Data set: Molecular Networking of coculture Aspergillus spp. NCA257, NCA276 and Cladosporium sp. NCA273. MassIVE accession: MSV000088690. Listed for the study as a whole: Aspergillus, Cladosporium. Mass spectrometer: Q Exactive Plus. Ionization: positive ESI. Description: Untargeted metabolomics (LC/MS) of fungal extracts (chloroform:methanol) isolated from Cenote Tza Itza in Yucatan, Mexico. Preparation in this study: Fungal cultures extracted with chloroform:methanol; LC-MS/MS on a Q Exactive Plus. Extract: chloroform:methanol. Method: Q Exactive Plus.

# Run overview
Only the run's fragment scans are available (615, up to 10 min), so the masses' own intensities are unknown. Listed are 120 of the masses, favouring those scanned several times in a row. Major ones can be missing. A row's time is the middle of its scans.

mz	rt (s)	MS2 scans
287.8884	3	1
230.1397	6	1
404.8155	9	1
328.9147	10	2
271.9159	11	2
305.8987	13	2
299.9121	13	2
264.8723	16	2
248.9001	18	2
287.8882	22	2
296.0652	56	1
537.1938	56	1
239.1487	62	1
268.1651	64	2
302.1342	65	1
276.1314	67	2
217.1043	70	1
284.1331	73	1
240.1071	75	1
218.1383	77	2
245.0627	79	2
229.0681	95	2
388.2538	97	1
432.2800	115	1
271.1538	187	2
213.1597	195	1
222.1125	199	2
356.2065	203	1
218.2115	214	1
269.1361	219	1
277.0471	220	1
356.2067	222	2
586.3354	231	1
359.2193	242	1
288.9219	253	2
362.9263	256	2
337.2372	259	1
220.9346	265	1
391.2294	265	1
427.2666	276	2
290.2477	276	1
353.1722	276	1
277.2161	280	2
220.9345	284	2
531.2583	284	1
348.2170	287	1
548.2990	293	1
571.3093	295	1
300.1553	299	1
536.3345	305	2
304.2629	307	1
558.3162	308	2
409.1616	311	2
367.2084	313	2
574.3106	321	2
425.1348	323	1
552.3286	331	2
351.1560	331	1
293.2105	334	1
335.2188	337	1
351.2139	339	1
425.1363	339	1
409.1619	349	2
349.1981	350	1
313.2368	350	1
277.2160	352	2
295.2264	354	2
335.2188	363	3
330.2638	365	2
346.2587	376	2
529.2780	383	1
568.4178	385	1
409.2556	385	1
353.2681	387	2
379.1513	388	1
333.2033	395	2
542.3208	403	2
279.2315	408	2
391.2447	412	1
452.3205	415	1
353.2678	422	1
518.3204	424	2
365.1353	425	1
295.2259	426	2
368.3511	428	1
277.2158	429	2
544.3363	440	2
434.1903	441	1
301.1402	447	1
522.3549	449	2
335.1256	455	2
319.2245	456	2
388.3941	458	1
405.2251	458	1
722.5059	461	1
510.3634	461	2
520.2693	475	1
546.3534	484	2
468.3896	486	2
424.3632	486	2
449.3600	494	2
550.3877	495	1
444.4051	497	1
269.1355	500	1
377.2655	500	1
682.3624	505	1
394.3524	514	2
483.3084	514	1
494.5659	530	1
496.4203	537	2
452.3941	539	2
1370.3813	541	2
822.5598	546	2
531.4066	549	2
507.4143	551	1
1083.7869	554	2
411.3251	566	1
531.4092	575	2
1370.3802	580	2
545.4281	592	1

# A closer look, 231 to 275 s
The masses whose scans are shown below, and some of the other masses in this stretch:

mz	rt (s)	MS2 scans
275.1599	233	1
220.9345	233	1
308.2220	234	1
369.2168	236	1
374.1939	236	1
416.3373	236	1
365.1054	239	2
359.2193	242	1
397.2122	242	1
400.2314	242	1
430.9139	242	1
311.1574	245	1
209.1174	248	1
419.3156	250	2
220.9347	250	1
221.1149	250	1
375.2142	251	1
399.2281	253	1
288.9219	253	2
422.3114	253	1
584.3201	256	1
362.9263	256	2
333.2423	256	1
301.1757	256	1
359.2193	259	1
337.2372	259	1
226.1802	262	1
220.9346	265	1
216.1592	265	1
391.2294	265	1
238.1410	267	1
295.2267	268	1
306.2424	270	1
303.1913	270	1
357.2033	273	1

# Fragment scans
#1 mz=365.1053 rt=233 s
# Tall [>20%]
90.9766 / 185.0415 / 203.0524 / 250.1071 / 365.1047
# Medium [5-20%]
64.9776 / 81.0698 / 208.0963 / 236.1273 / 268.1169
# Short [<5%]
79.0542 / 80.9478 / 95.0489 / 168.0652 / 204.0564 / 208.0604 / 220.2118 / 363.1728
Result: Ion C12H22NaO11+, likely [M+Na]+ of C12H22O11; structure open.

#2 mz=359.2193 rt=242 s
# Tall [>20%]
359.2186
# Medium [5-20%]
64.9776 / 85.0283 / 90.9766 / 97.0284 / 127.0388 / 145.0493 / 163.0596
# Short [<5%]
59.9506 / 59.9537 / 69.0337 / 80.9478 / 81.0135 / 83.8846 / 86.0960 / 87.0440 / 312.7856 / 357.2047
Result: Small ions: 97.0284 C5H5O2+, 87.0440 C4H7O2+, 86.0960 C5H12N+, 85.0283 C4H5O2+, 69.0337 C4H5O+. No confident formula. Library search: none.

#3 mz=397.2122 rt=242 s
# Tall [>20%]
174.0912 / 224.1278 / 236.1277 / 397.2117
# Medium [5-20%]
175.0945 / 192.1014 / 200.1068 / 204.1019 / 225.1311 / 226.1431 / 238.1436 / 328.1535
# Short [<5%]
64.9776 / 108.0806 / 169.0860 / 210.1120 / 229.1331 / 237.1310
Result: [M+H]+ of C23H28N2O4; best candidate, uncertain: Paynantheine, C=CC1CN2CCc3c([nH]c4cccc(OC)c34)C2CC1C(=COC)C(=O)OC. Estimated probability 0.52. Class: Corynanthean-type alkaloids.
Peak formulas, by exact mass:
- 108.0806 C7H10N+
- 169.0860 C9H13O3+
- 174.0912 C11H12NO+
- 192.1014 C11H14NO2+
- 200.1068 C13H14NO+
- 204.1019 C12H14NO2+
- 210.1120 C11H16NO3+
- 224.1278 C12H18NO3+
- 226.1431 C12H20NO3+
- 229.1331 C14H17N2O+
- 236.1277 C13H18NO3+
- 238.1436 C13H20NO3+
- 328.1535 C19H22NO4+
- 397.2117 precursor
Structure candidates for C23H28N2O4 [M+H]+, most likely first:
- 52% Paynantheine, C=CC1CN2CCc3c([nH]c4cccc(OC)c34)C2CC1C(=COC)C(=O)OC
- 48% not listed

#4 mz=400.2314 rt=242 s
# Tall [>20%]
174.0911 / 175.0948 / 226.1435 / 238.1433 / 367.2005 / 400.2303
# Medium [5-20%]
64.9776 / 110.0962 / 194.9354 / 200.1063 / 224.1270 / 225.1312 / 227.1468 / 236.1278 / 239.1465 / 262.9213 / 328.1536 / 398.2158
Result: Small ions: 110.0962 C7H12N+. No confident formula. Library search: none.

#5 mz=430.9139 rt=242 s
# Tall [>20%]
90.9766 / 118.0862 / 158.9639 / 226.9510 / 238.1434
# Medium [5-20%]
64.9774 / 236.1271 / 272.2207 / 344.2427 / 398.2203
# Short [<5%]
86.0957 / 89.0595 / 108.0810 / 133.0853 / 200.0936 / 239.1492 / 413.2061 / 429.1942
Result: Likely salt cluster ion. Estimated probability 0.84.

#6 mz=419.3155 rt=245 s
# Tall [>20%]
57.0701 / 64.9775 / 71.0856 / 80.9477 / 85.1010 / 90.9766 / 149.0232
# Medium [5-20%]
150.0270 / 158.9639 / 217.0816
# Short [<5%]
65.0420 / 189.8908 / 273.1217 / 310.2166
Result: Ion C26H43O4+, likely [M+H]+ of C26H42O4; structure open. This scan alone may not settle the call. Estimated probability 0.84.
Peak formulas, by exact mass:
- 57.0701 C4H9+
- 71.0856 C5H11+
- 85.1010 C6H13+
- 149.0232 C8H5O3+
Structure candidates for C26H42O4 [M+H]+, most likely first:
- 27% Maxacalcitol, C=C1C(=CC=C2CCCC3(C)C2CCC3C(C)OCCC(C)(C)O)CC(O)CC1O
- 9% Diisononyl phthalate, CC(C)CCCCCCOC(=O)c1ccccc1C(=O)OCCCCCCC(C)C
- 4% Octyl decyl phthalate, CCCCCCCCCCOC(=O)c1ccccc1C(=O)OCCCCCCCC
- 60% not listed

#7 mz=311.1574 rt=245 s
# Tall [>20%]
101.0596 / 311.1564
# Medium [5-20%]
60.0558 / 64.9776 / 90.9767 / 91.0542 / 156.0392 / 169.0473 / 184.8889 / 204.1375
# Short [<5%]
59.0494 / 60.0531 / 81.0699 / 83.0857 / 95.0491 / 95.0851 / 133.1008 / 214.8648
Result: Small ions: 133.1008 C10H13+, 95.0851 C7H11+, 95.0491 C6H7O+, 91.0542 C7H7+, 83.0857 C6H11+, 81.0699 C6H9+, 59.0494 C3H7O+. No confident formula. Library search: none.

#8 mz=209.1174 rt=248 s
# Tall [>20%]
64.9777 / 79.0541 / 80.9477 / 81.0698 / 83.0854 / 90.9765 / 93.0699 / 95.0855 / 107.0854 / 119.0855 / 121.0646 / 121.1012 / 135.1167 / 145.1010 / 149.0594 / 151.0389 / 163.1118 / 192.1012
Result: Ion formula C12H17O3+; adduct and structure open. Estimated probability 1.00.
Peak formulas, by exact mass:
- 79.0541 C6H7+
- 81.0698 C6H9+
- 83.0854 C6H11+
- 93.0699 C7H9+
- 95.0855 C7H11+
- 107.0854 C8H11+
- 119.0855 C9H11+
- 121.0646 C8H9O+
- 121.1012 C9H13+
- 135.1167 C10H15+
- 145.1010 C11H13+
- 149.0594 C9H9O2+
- 151.0389 C8H7O3+
- 163.1118 C11H15O+

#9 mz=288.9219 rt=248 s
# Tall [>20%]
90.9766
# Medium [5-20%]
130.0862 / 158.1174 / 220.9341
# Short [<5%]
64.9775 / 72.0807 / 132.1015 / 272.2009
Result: Likely inorganic or metal-containing ion. Estimated probability 0.80.

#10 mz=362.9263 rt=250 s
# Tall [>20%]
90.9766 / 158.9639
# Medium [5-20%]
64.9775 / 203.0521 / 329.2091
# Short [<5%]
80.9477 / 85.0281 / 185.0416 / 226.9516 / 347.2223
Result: Likely salt cluster ion. Estimated probability 0.94.

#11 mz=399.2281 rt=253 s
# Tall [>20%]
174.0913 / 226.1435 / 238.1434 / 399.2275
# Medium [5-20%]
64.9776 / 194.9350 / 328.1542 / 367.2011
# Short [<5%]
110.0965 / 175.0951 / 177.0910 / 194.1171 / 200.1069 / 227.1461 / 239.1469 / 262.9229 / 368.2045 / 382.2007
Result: Formula C23H30N2O4, ion [M+H]+. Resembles Mitragynine (CCC1CN2CCc3c([nH]c4cccc(OC)c34)C2CC1C(=COC)C(=O)OC) but not peak for peak; possibly an isomer.
Peak formulas, by exact mass:
- 110.0965 C7H12N+
- 174.0913 C11H12NO+
- 194.1171 C11H16NO2+
- 200.1069 C13H14NO+
- 226.1435 C12H20NO3+
- 238.1434 C13H20NO3+
- 328.1542 C19H22NO4+
- 367.2011 C22H27N2O3+
- 399.2275 precursor

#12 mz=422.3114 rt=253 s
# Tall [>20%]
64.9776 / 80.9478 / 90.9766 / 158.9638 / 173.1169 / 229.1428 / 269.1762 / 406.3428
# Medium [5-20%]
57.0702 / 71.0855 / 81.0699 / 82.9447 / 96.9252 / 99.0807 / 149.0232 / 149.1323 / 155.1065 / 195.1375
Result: Small ions: 155.1065 C9H15O2+, 149.1323 C11H17+, 99.0807 C6H11O+, 81.0699 C6H9+, 71.0855 C5H11+, 57.0702 C4H9+. No confident formula. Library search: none.

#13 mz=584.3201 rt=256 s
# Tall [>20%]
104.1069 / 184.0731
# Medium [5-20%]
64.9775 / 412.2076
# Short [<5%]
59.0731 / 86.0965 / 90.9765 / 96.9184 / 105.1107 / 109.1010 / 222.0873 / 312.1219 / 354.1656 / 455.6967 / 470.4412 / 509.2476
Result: Small ions: 104.1069 C5H14NO+. Ranked ion formulas (unconfirmed): C33H46NO8+, score 0.36. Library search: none.

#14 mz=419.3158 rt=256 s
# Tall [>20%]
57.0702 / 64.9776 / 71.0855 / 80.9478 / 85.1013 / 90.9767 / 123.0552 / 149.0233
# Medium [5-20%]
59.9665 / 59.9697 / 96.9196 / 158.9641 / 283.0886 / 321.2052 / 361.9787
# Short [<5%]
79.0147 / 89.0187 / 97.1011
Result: Ion C26H43O4+, likely [M+H]+ of C26H42O4; structure open. Estimated probability 0.92. Class: Benzene and substituted derivatives.
Peak formulas, by exact mass:
- 57.0702 C4H9+
- 71.0855 C5H11+
- 85.1013 C6H13+
- 149.0233 C8H5O3+
- 321.2052 C19H29O4+
Structure candidates for C26H42O4 [M+H]+, most likely first:
- 33% Maxacalcitol, C=C1C(=CC=C2CCCC3(C)C2CCC3C(C)OCCC(C)(C)O)CC(O)CC1O
- 11% Diisononyl phthalate, CC(C)CCCCCCOC(=O)c1ccccc1C(=O)OCCCCCCC(C)C
- 5% Octyl decyl phthalate, CCCCCCCCCCOC(=O)c1ccccc1C(=O)OCCCCCCCC
- 51% not listed

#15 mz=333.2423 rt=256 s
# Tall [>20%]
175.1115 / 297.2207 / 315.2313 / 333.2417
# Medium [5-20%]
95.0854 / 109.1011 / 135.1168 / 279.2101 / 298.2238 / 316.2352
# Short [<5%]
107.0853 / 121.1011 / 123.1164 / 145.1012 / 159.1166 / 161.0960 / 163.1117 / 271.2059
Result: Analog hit: 9-acetyl-17-hydroxy-10,14-dimethyl-20-oxahexacyclo[11.9.0.0<2,10>.0<4,9>.0<14, 19>.0<19,21>]docosane | CC(=O)C12CCCCC1CC1C3CC4OC45CC(O)CCC5(C)C3CCC12C | [M+H]+ | delta -54.0470 | -C4H6. Ion C21H33O3+, neutral C21H32O3. The scaffold is a hypothesis.
Peak formulas, by exact mass:
- 95.0854 C7H11+
- 107.0853 C8H11+
- 109.1011 C8H13+
- 121.1011 C9H13+
- 135.1168 C10H15+
- 145.1012 C11H13+
- 159.1166 C12H15+
- 163.1117 C11H15O+
- 175.1115 C12H15O+
- 271.2059 C19H27O+
- 279.2101 C21H27+
- 297.2207 C21H29O+
- 315.2313 C21H31O2+
- 333.2417 precursor

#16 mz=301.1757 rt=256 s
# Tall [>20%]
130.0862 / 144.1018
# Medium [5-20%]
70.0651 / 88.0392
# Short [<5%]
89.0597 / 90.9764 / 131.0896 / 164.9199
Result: Ion C14H25N2O5+, likely [M+H]+ of C14H24N2O5; structure open. Estimated probability 0.83. Class: Carboxylic acids and derivatives.
Peak formulas, by exact mass:
- 70.0651 C4H8N+
- 88.0392 C3H6NO2+
- 89.0597 C4H9O2+
- 130.0862 C6H12NO2+
- 144.1018 C7H14NO2+

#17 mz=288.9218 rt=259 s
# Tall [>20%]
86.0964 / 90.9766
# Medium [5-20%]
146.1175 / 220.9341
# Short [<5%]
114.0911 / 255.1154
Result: Likely inorganic or metal-containing ion. Estimated probability 0.80.

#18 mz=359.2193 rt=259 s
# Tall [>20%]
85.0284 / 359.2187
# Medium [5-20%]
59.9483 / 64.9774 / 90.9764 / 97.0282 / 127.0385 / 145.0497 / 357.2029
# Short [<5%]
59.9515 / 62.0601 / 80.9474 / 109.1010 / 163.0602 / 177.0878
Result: Small ions: 109.1010 C8H13+, 85.0284 C4H5O2+, 62.0601 C2H8NO+. Ranked ion formulas (unconfirmed): C20H32NaO4+, score 0.18. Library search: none.

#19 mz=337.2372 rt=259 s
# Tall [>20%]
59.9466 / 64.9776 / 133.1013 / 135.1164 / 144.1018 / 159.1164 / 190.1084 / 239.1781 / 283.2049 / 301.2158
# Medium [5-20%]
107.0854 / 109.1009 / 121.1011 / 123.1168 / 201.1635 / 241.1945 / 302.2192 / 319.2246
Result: Ion formula C20H33O4+; adduct and structure open. Estimated probability 1.00.
Peak formulas, by exact mass:
- 107.0854 C8H11+
- 109.1009 C8H13+
- 121.1011 C9H13+
- 123.1168 C9H15+
- 133.1013 C10H13+
- 135.1164 C10H15+
- 159.1164 C12H15+
- 201.1635 C15H21+
- 239.1781 C18H23+
- 241.1945 C18H25+
- 283.2049 C20H27O+
- 301.2158 C20H29O2+

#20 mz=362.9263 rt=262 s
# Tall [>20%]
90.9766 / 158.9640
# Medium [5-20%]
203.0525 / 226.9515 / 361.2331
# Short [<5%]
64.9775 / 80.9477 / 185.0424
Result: Likely salt cluster ion. Estimated probability 0.94.

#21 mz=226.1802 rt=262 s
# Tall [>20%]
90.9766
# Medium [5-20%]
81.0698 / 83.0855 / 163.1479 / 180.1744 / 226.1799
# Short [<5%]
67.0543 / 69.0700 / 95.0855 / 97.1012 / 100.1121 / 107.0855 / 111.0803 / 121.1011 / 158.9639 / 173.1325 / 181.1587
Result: Best ion formula, uncertain: C13H24NO2+. Much of the strong signal is not assigned to this ion.

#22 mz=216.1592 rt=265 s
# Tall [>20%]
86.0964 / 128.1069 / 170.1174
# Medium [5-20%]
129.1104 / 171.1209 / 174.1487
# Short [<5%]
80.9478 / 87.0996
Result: C11H21NO3, seen as [M+H]+; assigned to Ethyl 3-(N-butylacetamido)propionate, CCCCN(CCC(=O)OCC)C(C)=O. Estimated probability 0.96. Class: Carboxylic acids and derivatives.
Peak formulas, by exact mass:
- 86.0964 C5H12N+
- 128.1069 C7H14NO+ (piece *CN(CCCC)C(C)=O)
- 170.1174 C9H16NO2+
- 174.1487 C9H20NO2+
Structure candidates for C11H21NO3 [M+H]+, most likely first:
- 96% Ethyl 3-(N-butylacetamido)propionate, CCCCN(CCC(=O)OCC)C(C)=O
- 4% not listed

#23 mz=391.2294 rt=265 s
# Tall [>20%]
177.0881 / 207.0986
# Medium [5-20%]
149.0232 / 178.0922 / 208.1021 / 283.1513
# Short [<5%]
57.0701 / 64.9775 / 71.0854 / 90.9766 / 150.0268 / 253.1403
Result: Hexa(methoxymethyl)melamine, C15H30N6O6, [M+H]+, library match (level 2). SMILES C(OC)N(COC)c1nc(N(COC)COC)nc(N(COC)COC)n1.
Peak formulas, by exact mass:
- 177.0881 C7H9N6+
- 207.0986 C8H11N6O+
- 253.1403 C9H21N2O6+

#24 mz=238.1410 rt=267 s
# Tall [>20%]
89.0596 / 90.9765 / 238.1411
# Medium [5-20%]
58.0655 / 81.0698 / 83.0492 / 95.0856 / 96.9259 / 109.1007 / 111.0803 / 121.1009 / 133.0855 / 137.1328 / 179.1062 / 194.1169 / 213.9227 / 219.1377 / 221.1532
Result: Comes out with scan 22, and together they fit one molecule, C11H21NO3, as [M+H]+ there and [M+Na]+ here. So this ion is probably C11H21NNaO3+.

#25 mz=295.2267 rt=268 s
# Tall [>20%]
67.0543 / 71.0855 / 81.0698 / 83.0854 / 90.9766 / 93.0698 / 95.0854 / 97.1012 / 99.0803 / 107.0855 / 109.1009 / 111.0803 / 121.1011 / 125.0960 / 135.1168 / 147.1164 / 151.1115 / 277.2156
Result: Ion formula C18H31O3+; adduct and structure open. Estimated probability 1.00.
Peak formulas, by exact mass:
- 67.0543 C5H7+
- 71.0855 C5H11+
- 81.0698 C6H9+
- 83.0854 C6H11+
- 93.0698 C7H9+
- 95.0854 C7H11+
- 97.1012 C7H13+
- 99.0803 C6H11O+
- 107.0855 C8H11+
- 109.1009 C8H13+
- 111.0803 C7H11O+
- 121.1011 C9H13+
- 125.0960 C8H13O+
- 135.1168 C10H15+
- 147.1164 C11H15+
- 151.1115 C10H15O+
- 277.2156 C18H29O2+

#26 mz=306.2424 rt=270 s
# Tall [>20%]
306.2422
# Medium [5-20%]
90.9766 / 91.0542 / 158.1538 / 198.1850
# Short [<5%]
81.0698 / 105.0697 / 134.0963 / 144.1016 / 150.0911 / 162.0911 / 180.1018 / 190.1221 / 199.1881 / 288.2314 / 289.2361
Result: Ion formula C19H32NO2+; adduct and structure open. Estimated probability 0.98.
Peak formulas, by exact mass:
- 81.0698 C6H9+
- 91.0542 C7H7+
- 105.0697 C8H9+
- 134.0963 C9H12N+
- 144.1016 C7H14NO2+
- 150.0911 C9H12NO+
- 158.1538 C9H20NO+
- 162.0911 C10H12NO+
- 180.1018 C10H14NO2+
- 190.1221 C12H16NO+
- 198.1850 C12H24NO+
- 288.2314 C19H30NO+
- 306.2422 precursor

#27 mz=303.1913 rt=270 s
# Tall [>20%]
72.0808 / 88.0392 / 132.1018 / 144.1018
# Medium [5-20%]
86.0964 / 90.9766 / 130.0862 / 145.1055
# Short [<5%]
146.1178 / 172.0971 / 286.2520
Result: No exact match. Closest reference: H-Leu-Ile-OH, CCC(C)C(NC(=O)C(N)CC(C)C)C(=O)O ([M+H]+ 245.1860), shifted by +58.0055 (+C2H2O2). That gives C14H26N2O5 ([M+H]+). The link is tentative.
Peak formulas, by exact mass:
- 72.0808 C4H10N+
- 86.0964 C5H12N+
- 130.0862 C6H12NO2+
- 132.1018 C6H14NO2+
- 144.1018 C7H14NO2+
- 146.1178 C7H16NO2+

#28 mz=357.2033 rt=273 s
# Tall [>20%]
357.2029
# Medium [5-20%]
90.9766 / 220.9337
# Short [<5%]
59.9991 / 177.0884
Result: Best ion formula, uncertain: C20H30NaO4+.

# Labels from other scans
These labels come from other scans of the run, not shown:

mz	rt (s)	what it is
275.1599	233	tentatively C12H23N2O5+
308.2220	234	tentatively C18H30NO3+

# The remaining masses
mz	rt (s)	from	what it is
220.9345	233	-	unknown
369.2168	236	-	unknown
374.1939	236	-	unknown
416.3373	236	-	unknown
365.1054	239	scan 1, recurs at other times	probably C12H22O11 [M+Na]+ (perhaps background, or a peak's tail)
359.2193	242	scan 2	unknown
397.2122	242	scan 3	tentatively Paynantheine, C23H28N2O4 [M+H]+
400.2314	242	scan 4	unknown
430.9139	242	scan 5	probably a salt cluster ion
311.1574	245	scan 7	unknown
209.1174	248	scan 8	C12H17O3+
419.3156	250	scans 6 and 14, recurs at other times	probably C26H42O4 [M+H]+ (perhaps background, or a peak's tail)
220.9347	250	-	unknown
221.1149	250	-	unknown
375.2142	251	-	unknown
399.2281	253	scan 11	tentatively Mitragynine or an isomer, C23H30N2O4 [M+H]+
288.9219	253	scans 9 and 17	probably an inorganic or metal-containing ion
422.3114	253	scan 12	unknown
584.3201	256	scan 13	unknown
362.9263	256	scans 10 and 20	probably a salt cluster ion
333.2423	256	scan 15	probably C21H32O3 [M+H]+
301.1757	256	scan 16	probably C14H24N2O5 [M+H]+
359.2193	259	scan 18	unknown
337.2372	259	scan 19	C20H33O4+
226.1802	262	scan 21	tentatively C13H24NO2+ (the spectrum may be mixed)
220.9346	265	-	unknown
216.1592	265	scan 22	Ethyl 3-(N-butylacetamido)propionate, C11H21NO3 [M+H]+
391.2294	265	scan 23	putatively Hexa(methoxymethyl)melamine, C15H30N6O6 [M+H]+, usually a lab contaminant
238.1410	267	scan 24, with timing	probably [M+Na]+ of the molecule that gives 216.1592 (Ethyl 3-(N-butylacetamido)propionate)
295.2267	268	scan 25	C18H31O3+
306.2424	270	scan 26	C19H32NO2+
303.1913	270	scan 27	probably C14H26N2O5 [M+H]+
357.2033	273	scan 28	tentatively C20H30NaO4+

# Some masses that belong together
- At 265 s, 2 masses probably come from one molecule, Ethyl 3-(N-butylacetamido)propionate (C11H21NO3): 216.1592 [M+H]+ and 238.1410 [M+Na]+.